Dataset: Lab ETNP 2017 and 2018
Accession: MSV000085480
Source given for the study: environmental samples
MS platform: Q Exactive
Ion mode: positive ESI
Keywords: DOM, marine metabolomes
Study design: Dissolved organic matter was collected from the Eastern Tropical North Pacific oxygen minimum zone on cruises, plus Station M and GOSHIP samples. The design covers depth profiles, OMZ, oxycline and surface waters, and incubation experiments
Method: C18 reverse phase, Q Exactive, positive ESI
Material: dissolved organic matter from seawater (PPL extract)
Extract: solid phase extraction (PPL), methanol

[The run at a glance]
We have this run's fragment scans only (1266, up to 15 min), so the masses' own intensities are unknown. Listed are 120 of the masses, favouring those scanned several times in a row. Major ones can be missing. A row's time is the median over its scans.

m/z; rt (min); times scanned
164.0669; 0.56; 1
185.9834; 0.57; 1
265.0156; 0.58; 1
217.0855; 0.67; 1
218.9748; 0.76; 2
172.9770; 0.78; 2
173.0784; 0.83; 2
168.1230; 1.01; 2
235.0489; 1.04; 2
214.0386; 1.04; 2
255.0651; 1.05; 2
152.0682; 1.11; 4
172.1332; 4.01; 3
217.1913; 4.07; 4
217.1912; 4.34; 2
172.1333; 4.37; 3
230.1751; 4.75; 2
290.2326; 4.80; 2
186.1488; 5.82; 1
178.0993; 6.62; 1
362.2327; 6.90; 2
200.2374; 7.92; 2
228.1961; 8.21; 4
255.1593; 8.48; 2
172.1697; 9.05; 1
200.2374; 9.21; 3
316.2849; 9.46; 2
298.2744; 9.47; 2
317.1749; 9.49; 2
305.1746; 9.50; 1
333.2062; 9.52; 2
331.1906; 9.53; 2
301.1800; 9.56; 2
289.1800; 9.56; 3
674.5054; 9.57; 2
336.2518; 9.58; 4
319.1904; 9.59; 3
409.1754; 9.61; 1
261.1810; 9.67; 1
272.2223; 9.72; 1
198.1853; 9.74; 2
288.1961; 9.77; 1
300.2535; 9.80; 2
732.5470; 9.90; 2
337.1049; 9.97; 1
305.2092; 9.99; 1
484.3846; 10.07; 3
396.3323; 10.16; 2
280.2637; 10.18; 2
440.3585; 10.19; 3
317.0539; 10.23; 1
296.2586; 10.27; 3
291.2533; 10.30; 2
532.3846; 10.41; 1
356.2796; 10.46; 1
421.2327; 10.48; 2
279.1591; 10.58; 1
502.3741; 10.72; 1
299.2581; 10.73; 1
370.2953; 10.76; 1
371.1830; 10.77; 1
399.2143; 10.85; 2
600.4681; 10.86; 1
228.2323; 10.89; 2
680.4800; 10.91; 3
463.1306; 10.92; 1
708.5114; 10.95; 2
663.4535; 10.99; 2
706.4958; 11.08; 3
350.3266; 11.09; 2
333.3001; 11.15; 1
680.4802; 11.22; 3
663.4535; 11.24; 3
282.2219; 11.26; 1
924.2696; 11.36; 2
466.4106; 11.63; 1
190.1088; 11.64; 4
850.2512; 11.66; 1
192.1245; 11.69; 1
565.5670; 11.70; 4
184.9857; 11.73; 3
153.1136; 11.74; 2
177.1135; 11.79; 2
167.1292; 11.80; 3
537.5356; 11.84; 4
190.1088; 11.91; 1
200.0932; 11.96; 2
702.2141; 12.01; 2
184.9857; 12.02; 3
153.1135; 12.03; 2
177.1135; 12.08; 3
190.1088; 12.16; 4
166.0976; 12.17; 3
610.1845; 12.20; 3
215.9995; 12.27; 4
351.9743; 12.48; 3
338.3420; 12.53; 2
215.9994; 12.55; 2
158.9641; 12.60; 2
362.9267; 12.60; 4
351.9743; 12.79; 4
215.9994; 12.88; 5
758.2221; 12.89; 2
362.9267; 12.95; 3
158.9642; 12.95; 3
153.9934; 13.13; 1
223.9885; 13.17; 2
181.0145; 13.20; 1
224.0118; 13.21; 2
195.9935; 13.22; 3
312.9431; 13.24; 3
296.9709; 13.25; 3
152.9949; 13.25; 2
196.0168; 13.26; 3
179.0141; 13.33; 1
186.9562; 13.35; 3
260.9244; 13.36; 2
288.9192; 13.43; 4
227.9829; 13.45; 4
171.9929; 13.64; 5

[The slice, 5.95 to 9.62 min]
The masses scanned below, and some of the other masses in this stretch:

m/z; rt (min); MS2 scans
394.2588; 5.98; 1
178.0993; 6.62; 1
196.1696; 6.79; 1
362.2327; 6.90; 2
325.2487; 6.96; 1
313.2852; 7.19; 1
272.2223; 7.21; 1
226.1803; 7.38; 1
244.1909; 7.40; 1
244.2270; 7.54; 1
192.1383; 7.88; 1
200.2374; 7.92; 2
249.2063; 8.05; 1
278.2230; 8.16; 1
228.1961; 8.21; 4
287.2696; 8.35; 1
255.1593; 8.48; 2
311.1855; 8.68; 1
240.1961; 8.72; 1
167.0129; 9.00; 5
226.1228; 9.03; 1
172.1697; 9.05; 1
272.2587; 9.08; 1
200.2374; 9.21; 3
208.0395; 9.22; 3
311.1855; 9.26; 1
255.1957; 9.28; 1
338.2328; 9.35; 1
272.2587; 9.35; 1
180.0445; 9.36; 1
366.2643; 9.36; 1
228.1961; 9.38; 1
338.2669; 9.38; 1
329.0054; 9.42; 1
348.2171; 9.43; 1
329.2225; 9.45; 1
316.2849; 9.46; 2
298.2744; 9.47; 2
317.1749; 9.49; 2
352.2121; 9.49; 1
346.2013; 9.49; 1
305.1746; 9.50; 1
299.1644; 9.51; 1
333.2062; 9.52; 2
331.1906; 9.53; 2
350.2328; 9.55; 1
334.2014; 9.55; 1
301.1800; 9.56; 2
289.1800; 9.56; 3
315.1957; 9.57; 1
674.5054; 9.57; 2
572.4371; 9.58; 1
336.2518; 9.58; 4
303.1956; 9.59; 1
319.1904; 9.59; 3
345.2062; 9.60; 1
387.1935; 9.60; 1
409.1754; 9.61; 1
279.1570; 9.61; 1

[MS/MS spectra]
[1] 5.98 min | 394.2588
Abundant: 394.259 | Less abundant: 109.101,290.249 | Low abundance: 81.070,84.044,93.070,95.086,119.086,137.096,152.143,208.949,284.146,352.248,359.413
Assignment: Ion formula C22H36NO5+; adduct and structure open.
Peak assignments:
81.070 C6H9+
93.070 C7H9+
95.086 C7H11+
109.101 C8H13+
137.096 C9H13O+
152.143 C10H18N+
290.249 C19H32NO+ (loss of C3H4O4)
352.248 C20H34NO4+ (loss of C2H2O)
394.259 C22H36NO5+ (precursor)

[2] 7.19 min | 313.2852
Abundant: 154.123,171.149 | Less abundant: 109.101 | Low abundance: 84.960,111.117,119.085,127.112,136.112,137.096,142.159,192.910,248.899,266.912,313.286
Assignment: Ion formula C18H37N2O2+; adduct and structure open.
Peak assignments:
109.101 C8H13+
154.123 C9H16NO+ (loss of C9H21NO)
171.149 C9H19N2O+ (loss of C9H18O)
313.286 C18H37N2O2+ (precursor)

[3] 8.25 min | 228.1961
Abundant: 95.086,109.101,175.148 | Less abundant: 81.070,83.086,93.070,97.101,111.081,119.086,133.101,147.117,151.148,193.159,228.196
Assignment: Ion formula C13H26NO2+; adduct and structure open. Likely class: Fatty Acyls.
Peak assignments:
81.070 C6H9+ (loss of C7H17NO2)
83.086 C6H11+ (loss of C7H15NO2)
93.070 C7H9+
95.086 C7H11+ (loss of C6H15NO2)
97.101 C7H13+ (loss of C6H13NO2)
109.101 C8H13+ (loss of C5H13NO2)
111.081 C7H11O+ (loss of C6H15NO)
119.086 C9H11+
133.101 C10H13+
147.117 C11H15+
151.148 C11H19+ (loss of C2H7NO2)
175.148 C13H19+ (loss of 2 H2O + NH3)
193.159 C13H21O+ (loss of H2O + NH3)
228.196 C13H26NO2+ (precursor)

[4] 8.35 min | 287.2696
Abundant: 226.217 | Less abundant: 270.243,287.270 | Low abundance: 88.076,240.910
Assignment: C16H35N2O2+; most likely C16H34N2O2 as [M+H]+. No structure assigned.
Ranked candidates for C16H34N2O2 [M+H]+:
N-[2-(2-hydroxyethylamino)ethyl]dodecanamide, CCCCCCCCCCCC(=O)NCCNCCO (0.23)
not listed (0.77)
Peak assignments:
226.217 C14H28NO+ (loss of C2H7NO)
270.243 C16H32NO2+ (loss of NH3)
287.270 C16H35N2O2+ (precursor)

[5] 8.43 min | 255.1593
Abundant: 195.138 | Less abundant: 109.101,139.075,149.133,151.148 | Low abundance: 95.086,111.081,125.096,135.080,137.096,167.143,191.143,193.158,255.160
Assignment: Ion formula C14H23O4+; adduct and structure open.
Peak assignments:
95.086 C7H11+ (loss of C7H12O4)
109.101 C8H13+ (loss of C6H10O4)
125.096 C8H13O+ (loss of C6H10O3)
137.096 C9H13O+ (loss of C5H10O3)
139.075 C8H11O2+ (loss of C6H12O2)
149.133 C11H17+ (loss of C3H6O4)
151.148 C11H19+ (loss of C3H4O4)
167.143 C11H19O+ (loss of C3H4O3)
191.143 C13H19O+ (loss of CH2O2 + H2O)
195.138 C12H19O2+ (loss of C2H4O2)
255.160 C14H23O4+ (precursor)

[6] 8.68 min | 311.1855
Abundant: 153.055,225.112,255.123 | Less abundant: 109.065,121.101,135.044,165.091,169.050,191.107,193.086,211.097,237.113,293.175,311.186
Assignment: Ion formula C17H27O5+; adduct and structure open.
Peak assignments:
109.065 C7H9O+
121.101 C9H13+ (loss of C8H14O5)
135.044 C8H7O2+ (loss of C9H20O3)
153.055 C8H9O3+ (loss of C9H18O2)
165.091 C10H13O2+ (loss of C7H14O3)
169.050 C8H9O4+ (loss of C9H18O)
191.107 C12H15O2+ (loss of C5H12O3)
193.086 C11H13O3+ (loss of C6H14O2)
211.097 C11H15O4+ (loss of C6H12O)
225.112 C12H17O4+ (loss of C5H10O)
237.113 C13H17O4+ (loss of C4H10O)
255.123 C13H19O5+ (loss of C4H8)
293.175 C17H25O4+ (loss of H2O)
311.186 C17H27O5+ (precursor)

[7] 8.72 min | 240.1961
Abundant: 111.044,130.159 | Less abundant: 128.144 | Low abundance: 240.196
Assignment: C14H26NO2+; most likely C14H25NO2 as [M+H]+. No structure assigned.
Ranked candidates for C14H25NO2 [M+H]+:
[5-[(octylamino)methyl]furan-2-yl]methanol, CCCCCCCCNCc1ccc(CO)o1 (0.45)
[5-[(dibutylamino)methyl]furan-2-yl]methanol, CCCCN(CCCC)Cc1ccc(CO)o1 (0.24)
[5-[[bis(2-methylpropyl)amino]methyl]furan-2-yl]methanol, CC(C)CN(Cc1ccc(CO)o1)CC(C)C (0.04)
not listed (0.27)
Peak assignments:
111.044 C6H7O2+ (loss of C8H19N)
128.144 C8H18N+ (loss of C6H8O2)
130.159 C8H20N+ (loss of C6H6O2)
240.196 C14H26NO2+ (precursor)

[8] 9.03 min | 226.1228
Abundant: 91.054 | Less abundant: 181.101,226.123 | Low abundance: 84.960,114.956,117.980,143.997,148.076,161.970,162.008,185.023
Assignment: Ion formula C15H16NO+; adduct and structure open.
Peak assignments:
91.054 C7H7+ (loss of C8H9NO)
148.076 C9H10NO+ (loss of C6H6)
181.101 C14H13+ (loss of CH3NO)
226.123 C15H16NO+ (precursor)

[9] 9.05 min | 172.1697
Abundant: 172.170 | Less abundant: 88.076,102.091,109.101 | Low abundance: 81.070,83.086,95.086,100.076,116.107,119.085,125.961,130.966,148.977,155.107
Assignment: C10H22NO+; most likely C10H21NO as [M+H]+. No structure assigned.
Ranked candidates for C10H21NO [M+H]+:
Decanamide, CCCCCCCCCC(N)=O (0.19)
not listed (0.81)
Peak assignments:
81.070 C6H9+
83.086 C6H11+ (loss of C4H11NO)
88.076 C4H10NO+ (loss of C6H12)
95.086 C7H11+
100.076 C5H10NO+ (loss of C5H12)
102.091 C5H12NO+ (loss of C5H10)
109.101 C8H13+
116.107 C6H14NO+ (loss of C4H8)
172.170 C10H22NO+ (precursor)

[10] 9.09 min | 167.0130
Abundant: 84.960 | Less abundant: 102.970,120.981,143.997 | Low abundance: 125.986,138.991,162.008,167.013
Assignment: Reads as inorganic or metal-containing ion.

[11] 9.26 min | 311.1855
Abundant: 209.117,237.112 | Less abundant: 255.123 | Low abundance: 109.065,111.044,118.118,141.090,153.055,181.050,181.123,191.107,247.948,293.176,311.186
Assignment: C17H27O5+; most likely C17H26O5 as [M+H]+. No structure assigned.
Peak assignments:
111.044 C6H7O2+
153.055 C8H9O3+ (loss of C9H18O2)
181.050 C9H9O4+ (loss of C8H18O)
191.107 C12H15O2+ (loss of C5H12O3)
209.117 C12H17O3+ (loss of C5H10O2)
237.112 C13H17O4+ (loss of C4H10O)
255.123 C13H19O5+ (loss of C4H8)
293.176 C17H25O4+ (loss of H2O)
311.186 C17H27O5+ (precursor)

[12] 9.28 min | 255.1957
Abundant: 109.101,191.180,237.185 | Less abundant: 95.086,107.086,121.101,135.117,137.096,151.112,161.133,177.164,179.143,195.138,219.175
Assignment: Ion formula C15H27O3+; adduct and structure open.
Peak assignments:
95.086 C7H11+ (loss of C8H16O3)
107.086 C8H11+ (loss of C7H16O3)
109.101 C8H13+ (loss of C7H14O3)
121.101 C9H13+ (loss of C6H14O3)
135.117 C10H15+ (loss of C5H12O3)
137.096 C9H13O+ (loss of C6H14O2)
151.112 C10H15O+ (loss of C5H12O2)
161.133 C12H17+
177.164 C13H21+ (loss of C2H6O3)
179.143 C12H19O+ (loss of C3H8O2)
191.180 C14H23+ (loss of CH2O2 + H2O)
195.138 C12H19O2+ (loss of C3H8O)
219.175 C15H23O+ (loss of 2 H2O)
237.185 C15H25O2+ (loss of H2O)

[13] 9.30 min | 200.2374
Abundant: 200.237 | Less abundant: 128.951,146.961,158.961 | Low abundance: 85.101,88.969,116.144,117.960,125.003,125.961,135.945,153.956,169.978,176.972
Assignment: Tentative composition C13H30N+. This spectrum alone may not be enough to confirm it.

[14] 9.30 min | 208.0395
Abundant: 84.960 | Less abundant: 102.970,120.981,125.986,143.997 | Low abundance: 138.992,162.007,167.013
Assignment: Reads as calcium adduct ion (CaC7H10N3O2+).

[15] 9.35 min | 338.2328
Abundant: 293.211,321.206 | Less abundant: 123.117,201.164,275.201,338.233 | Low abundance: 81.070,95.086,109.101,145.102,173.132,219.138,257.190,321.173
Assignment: C19H32NO4+; most likely C19H28O4 as [M+NH4]+. No structure assigned.
Peak assignments:
81.070 C6H9+
95.086 C7H11+
109.101 C8H13+
123.117 C9H15+
145.102 C11H13+ (loss of C8H19NO4)
173.132 C13H17+ (loss of C6H15NO4)
201.164 C15H21+ (loss of C4H11NO4)
219.138 C14H19O2+ (loss of C5H13NO2)
257.190 C18H25O+
275.201 C18H27O2+ (loss of CH5NO2)
293.211 C18H29O3+ (loss of CH3NO)
321.206 C19H29O4+ (loss of NH3)
338.233 C19H32NO4+ (precursor)

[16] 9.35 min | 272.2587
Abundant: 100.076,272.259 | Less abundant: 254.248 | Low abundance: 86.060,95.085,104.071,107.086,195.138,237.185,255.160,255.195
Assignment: C16H34NO2+; most likely C16H33NO2 as [M+H]+. No structure assigned.
Ranked candidates for C16H33NO2 [M+H]+:
4-dodecyl-4-oxidomorpholin-4-ium, CCCCCCCCCCCC[N+]1([O-])CCOCC1 (0.23)
not listed (0.77)
Peak assignments:
100.076 C5H10NO+ (loss of C11H24O)
254.248 C16H32NO+ (loss of H2O)
272.259 C16H34NO2+ (precursor)

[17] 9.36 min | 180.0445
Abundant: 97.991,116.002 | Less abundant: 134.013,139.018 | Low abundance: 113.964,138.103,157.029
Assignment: Reads as calcium adduct ion (CaC6H10N3O+).

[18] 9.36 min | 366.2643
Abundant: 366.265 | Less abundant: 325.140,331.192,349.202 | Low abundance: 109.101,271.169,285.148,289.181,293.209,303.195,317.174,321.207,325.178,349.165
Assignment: Tentative composition C21H36NO4+. Another ion of the same compound would help confirm this.

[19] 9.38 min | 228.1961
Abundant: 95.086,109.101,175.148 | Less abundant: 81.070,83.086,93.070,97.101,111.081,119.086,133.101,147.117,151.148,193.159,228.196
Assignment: Ion formula C13H26NO2+; adduct and structure open. Likely class: Fatty Acyls.
Peak assignments:
81.070 C6H9+ (loss of C7H17NO2)
83.086 C6H11+ (loss of C7H15NO2)
93.070 C7H9+
95.086 C7H11+ (loss of C6H15NO2)
97.101 C7H13+ (loss of C6H13NO2)
109.101 C8H13+ (loss of C5H13NO2)
111.081 C7H11O+ (loss of C6H15NO)
119.086 C9H11+
133.101 C10H13+
147.117 C11H15+
151.148 C11H19+ (loss of C2H7NO2)
175.148 C13H19+ (loss of 2 H2O + NH3)
193.159 C13H21O+ (loss of H2O + NH3)
228.196 C13H26NO2+ (precursor)

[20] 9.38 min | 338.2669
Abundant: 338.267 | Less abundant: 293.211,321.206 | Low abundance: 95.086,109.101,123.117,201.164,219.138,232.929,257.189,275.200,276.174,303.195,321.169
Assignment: Ion formula C18H37NNaO3+; adduct and structure open. Another ion of the same compound would help confirm this.

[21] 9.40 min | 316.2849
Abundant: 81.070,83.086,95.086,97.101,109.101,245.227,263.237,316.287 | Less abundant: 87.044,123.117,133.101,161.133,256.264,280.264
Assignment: Ion formula C18H38NO3+; adduct and structure open.
Peak assignments:
81.070 C6H9+
83.086 C6H11+
87.044 C4H7O2+
95.086 C7H11+
97.101 C7H13+
109.101 C8H13+
123.117 C9H15+
133.101 C10H13+
161.133 C12H17+
245.227 C18H29+
256.264 C16H34NO+ (loss of C2H4O2)
263.237 C18H31O+ (loss of 2 H2O + NH3)
280.264 C18H34NO+ (loss of 2 H2O)
316.287 C18H38NO3+ (precursor)

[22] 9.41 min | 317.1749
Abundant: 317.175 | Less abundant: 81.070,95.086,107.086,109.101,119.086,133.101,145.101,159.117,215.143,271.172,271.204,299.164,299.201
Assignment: Ion formula C19H25O4+; adduct and structure open.
Peak assignments:
81.070 C6H9+
95.086 C7H11+
107.086 C8H11+
109.101 C8H13+
119.086 C9H11+ (loss of C10H14O4)
133.101 C10H13+ (loss of C9H12O4)
145.101 C11H13+ (loss of C8H12O4)
159.117 C12H15+ (loss of C7H10O4)
215.143 C15H19O+ (loss of C4H6O3)
299.164 C19H23O3+ (loss of H2O)
317.175 C19H25O4+ (precursor)

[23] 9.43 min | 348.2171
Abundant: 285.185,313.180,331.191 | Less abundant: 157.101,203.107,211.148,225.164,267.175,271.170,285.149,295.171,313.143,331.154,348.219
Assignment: Ion formula C20H30NO4+; adduct and structure open.
Peak assignments:
157.101 C12H13+ (loss of C8H17NO4)
203.107 C13H15O2+ (loss of C7H15NO2)
211.148 C16H19+ (loss of C4H11NO4)
225.164 C17H21+ (loss of C3H9NO4)
267.175 C19H23O+
271.170 C18H23O2+ (loss of C2H7NO2)
285.149 C18H21O3+
285.185 C19H25O2+ (loss of CH5NO2)
313.180 C20H25O3+ (loss of H2O + NH3)
331.191 C20H27O4+ (loss of NH3)
348.219 C20H30NO4+ (precursor)

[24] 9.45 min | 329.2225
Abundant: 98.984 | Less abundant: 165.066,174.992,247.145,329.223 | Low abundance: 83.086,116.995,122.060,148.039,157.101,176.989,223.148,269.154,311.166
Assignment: C20H29N2O2+; most likely C20H28N2O2 as [M+H]+. No structure assigned.

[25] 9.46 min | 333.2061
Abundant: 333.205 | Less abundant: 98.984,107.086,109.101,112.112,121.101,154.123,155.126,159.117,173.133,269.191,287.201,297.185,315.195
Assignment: C20H29O4+; most likely C20H28O4 as [M+H]+. No structure assigned.
Peak assignments:
107.086 C8H11+
109.101 C8H13+
121.101 C9H13+
159.117 C12H15+ (loss of C8H14O4)
173.133 C13H17+ (loss of C7H12O4)
269.191 C19H25O+ (loss of CH2O2 + H2O)
287.201 C19H27O2+ (loss of CH2O2)
297.185 C20H25O2+ (loss of 2 H2O)
315.195 C20H27O3+ (loss of H2O)
333.205 C20H29O4+ (precursor)

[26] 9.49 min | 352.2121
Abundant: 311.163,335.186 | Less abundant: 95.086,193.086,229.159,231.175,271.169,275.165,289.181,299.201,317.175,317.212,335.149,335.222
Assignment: C19H30NO5+; most likely C19H26O5 as [M+NH4]+. No structure assigned.
Peak assignments:
95.086 C7H11+
193.086 C11H13O3+ (loss of C8H17NO2)
229.159 C16H21O+ (loss of C3H9NO4)
231.175 C16H23O+ (loss of C3H7NO4)
271.169 C18H23O2+
275.165 C17H23O3+ (loss of C2H7NO2)
317.175 C19H25O4+ (loss of H2O + NH3)
335.186 C19H27O5+ (loss of NH3)

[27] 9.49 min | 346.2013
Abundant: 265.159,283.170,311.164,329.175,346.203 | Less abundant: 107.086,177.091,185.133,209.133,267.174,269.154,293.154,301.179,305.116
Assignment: Ion formula C20H28NO4+; adduct and structure open.
Peak assignments:
107.086 C8H11+
177.091 C11H13O2+ (loss of C9H15NO2)
185.133 C14H17+ (loss of C6H11NO4)
209.133 C16H17+ (loss of C4H11NO4)
265.159 C19H21O+
267.174 C19H23O+ (loss of CH5NO3)
269.154 C18H21O2+ (loss of C2H7NO2)
283.170 C19H23O2+ (loss of CH5NO2)
293.154 C20H21O2+ (loss of 2 H2O + NH3)
301.179 C19H25O3+ (loss of CH3NO)
311.164 C20H23O3+ (loss of H2O + NH3)
329.175 C20H25O4+ (loss of NH3)
346.203 C20H28NO4+ (precursor)

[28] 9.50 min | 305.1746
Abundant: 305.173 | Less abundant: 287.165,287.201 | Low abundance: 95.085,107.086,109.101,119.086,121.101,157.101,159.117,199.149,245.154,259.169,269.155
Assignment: Neutral losses: H2O to 287.165, CH2O2 to 259.169, C2H4O2 to 245.154, C6H10O4 to 159.117. Fragments with one fitting formula: 159.117 C12H15+, 157.101 C12H13+, 121.101 C9H13+, 119.086 C9H11+, 109.101 C8H13+, 107.086 C8H11+, 95.085 C7H11+.

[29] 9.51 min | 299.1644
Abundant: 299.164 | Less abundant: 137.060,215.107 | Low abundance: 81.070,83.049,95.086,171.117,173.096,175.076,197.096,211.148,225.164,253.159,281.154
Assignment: Ion formula C19H23O3+; adduct and structure open.
Peak assignments:
81.070 C6H9+
83.049 C5H7O+
95.086 C7H11+
137.060 C8H9O2+ (loss of C11H14O)
171.117 C13H15+ (loss of C6H8O3)
173.096 C12H13O+ (loss of C7H10O2)
175.076 C11H11O2+ (loss of C8H12O)
197.096 C14H13O+ (loss of C5H10O2)
211.148 C16H19+ (loss of C3H4O3)
215.107 C14H15O2+ (loss of C5H8O)
225.164 C17H21+ (loss of C2H2O3)
253.159 C18H21O+ (loss of CH2O2)
281.154 C19H21O2+ (loss of H2O)
299.164 C19H23O3+ (precursor)

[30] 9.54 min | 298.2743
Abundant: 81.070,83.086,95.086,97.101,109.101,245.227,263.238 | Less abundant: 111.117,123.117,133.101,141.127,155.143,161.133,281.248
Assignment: Ion formula C18H36NO2+; adduct and structure open.
Peak assignments:
81.070 C6H9+
83.086 C6H11+
95.086 C7H11+
97.101 C7H13+
109.101 C8H13+ (loss of C10H23NO2)
111.117 C8H15+ (loss of C10H21NO2)
123.117 C9H15+ (loss of C9H21NO2)
133.101 C10H13+
141.127 C9H17O+ (loss of C9H19NO)
155.143 C10H19O+ (loss of C8H17NO)
161.133 C12H17+
245.227 C18H29+ (loss of 2 H2O + NH3)
263.238 C18H31O+ (loss of H2O + NH3)
281.248 C18H33O2+ (loss of NH3)

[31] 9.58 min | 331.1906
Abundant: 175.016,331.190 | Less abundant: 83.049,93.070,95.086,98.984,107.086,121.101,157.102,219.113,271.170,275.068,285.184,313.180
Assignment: Ion formula C20H27O4+; adduct and structure open.
Peak assignments:
83.049 C5H7O+
93.070 C7H9+
95.086 C7H11+
107.086 C8H11+
121.101 C9H13+
157.102 C12H13+ (loss of C8H14O4)
271.170 C18H23O2+ (loss of C2H4O2)
313.180 C20H25O3+ (loss of H2O)
331.190 C20H27O4+ (precursor)

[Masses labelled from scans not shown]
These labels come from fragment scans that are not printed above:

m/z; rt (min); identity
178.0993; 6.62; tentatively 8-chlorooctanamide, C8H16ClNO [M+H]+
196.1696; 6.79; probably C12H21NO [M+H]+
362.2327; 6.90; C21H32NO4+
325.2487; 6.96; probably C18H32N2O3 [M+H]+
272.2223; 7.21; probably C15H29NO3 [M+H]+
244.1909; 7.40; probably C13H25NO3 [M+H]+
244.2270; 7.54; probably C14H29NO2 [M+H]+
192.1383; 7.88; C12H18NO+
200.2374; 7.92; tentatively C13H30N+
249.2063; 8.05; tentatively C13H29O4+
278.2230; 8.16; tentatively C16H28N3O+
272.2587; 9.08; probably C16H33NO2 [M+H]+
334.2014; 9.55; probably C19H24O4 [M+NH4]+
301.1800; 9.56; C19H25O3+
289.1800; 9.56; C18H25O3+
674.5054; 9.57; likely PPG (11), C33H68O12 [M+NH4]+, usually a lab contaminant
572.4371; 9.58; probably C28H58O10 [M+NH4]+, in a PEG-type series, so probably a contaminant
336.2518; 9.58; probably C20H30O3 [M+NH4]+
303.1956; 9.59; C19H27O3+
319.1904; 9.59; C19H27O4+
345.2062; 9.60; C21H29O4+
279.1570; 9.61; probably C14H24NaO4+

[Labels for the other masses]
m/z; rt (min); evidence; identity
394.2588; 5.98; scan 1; C22H36NO5+
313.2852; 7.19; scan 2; C18H37N2O2+
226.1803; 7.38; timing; probably [M+H-H2O]+ of the molecule that gives 244.1909 (C13H25NO3)
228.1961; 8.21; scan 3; C13H26NO2+
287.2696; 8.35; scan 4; probably C16H34N2O2 [M+H]+
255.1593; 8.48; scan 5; C14H23O4+
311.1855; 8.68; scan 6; C17H27O5+
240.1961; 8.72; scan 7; probably C14H25NO2 [M+H]+
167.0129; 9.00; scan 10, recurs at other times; probably an inorganic or metal-containing ion (perhaps background, or a peak's tail)
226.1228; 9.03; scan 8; C15H16NO+
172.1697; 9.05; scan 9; probably C10H21NO [M+H]+
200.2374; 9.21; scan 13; tentatively C13H30N+
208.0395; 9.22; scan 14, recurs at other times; probably a calcium adduct ion (perhaps background, or a peak's tail)
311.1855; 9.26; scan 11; probably C17H26O5 [M+H]+
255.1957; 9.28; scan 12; C15H27O3+
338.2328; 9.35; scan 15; probably C19H28O4 [M+NH4]+
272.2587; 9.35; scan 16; probably C16H33NO2 [M+H]+
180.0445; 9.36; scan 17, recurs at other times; probably a calcium adduct ion (perhaps background, or a peak's tail)
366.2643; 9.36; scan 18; tentatively C21H36NO4+
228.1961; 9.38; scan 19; C13H26NO2+
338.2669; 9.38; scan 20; probably C18H37NNaO3+
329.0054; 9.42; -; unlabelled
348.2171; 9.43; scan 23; C20H30NO4+
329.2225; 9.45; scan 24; probably C20H28N2O2 [M+H]+
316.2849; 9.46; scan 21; C18H38NO3+
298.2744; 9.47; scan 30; C18H36NO2+
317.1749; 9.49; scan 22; C19H25O4+
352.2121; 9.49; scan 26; probably C19H26O5 [M+NH4]+
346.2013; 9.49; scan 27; C20H28NO4+
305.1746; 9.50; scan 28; unlabelled
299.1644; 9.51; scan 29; C19H23O3+
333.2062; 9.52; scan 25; probably C20H28O4 [M+H]+
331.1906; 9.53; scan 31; C20H27O4+
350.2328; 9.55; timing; probably [M+NH4]+ of the molecule that gives 333.2062 (C20H28O4)
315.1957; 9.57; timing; probably [M+H-H2O]+ of the molecule that gives 333.2062 (C20H28O4)
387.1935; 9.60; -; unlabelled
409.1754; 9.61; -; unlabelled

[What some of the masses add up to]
- At 7.40 min, 2 masses probably come from one molecule, C13H25NO3: 244.1909 [M+H]+ and 226.1803 [M+H-H2O]+.
- At 9.52 min, 3 masses probably come from one molecule, C20H28O4: 333.2062 [M+H]+, 350.2328 [M+NH4]+ and 315.1957 [M+H-H2O]+.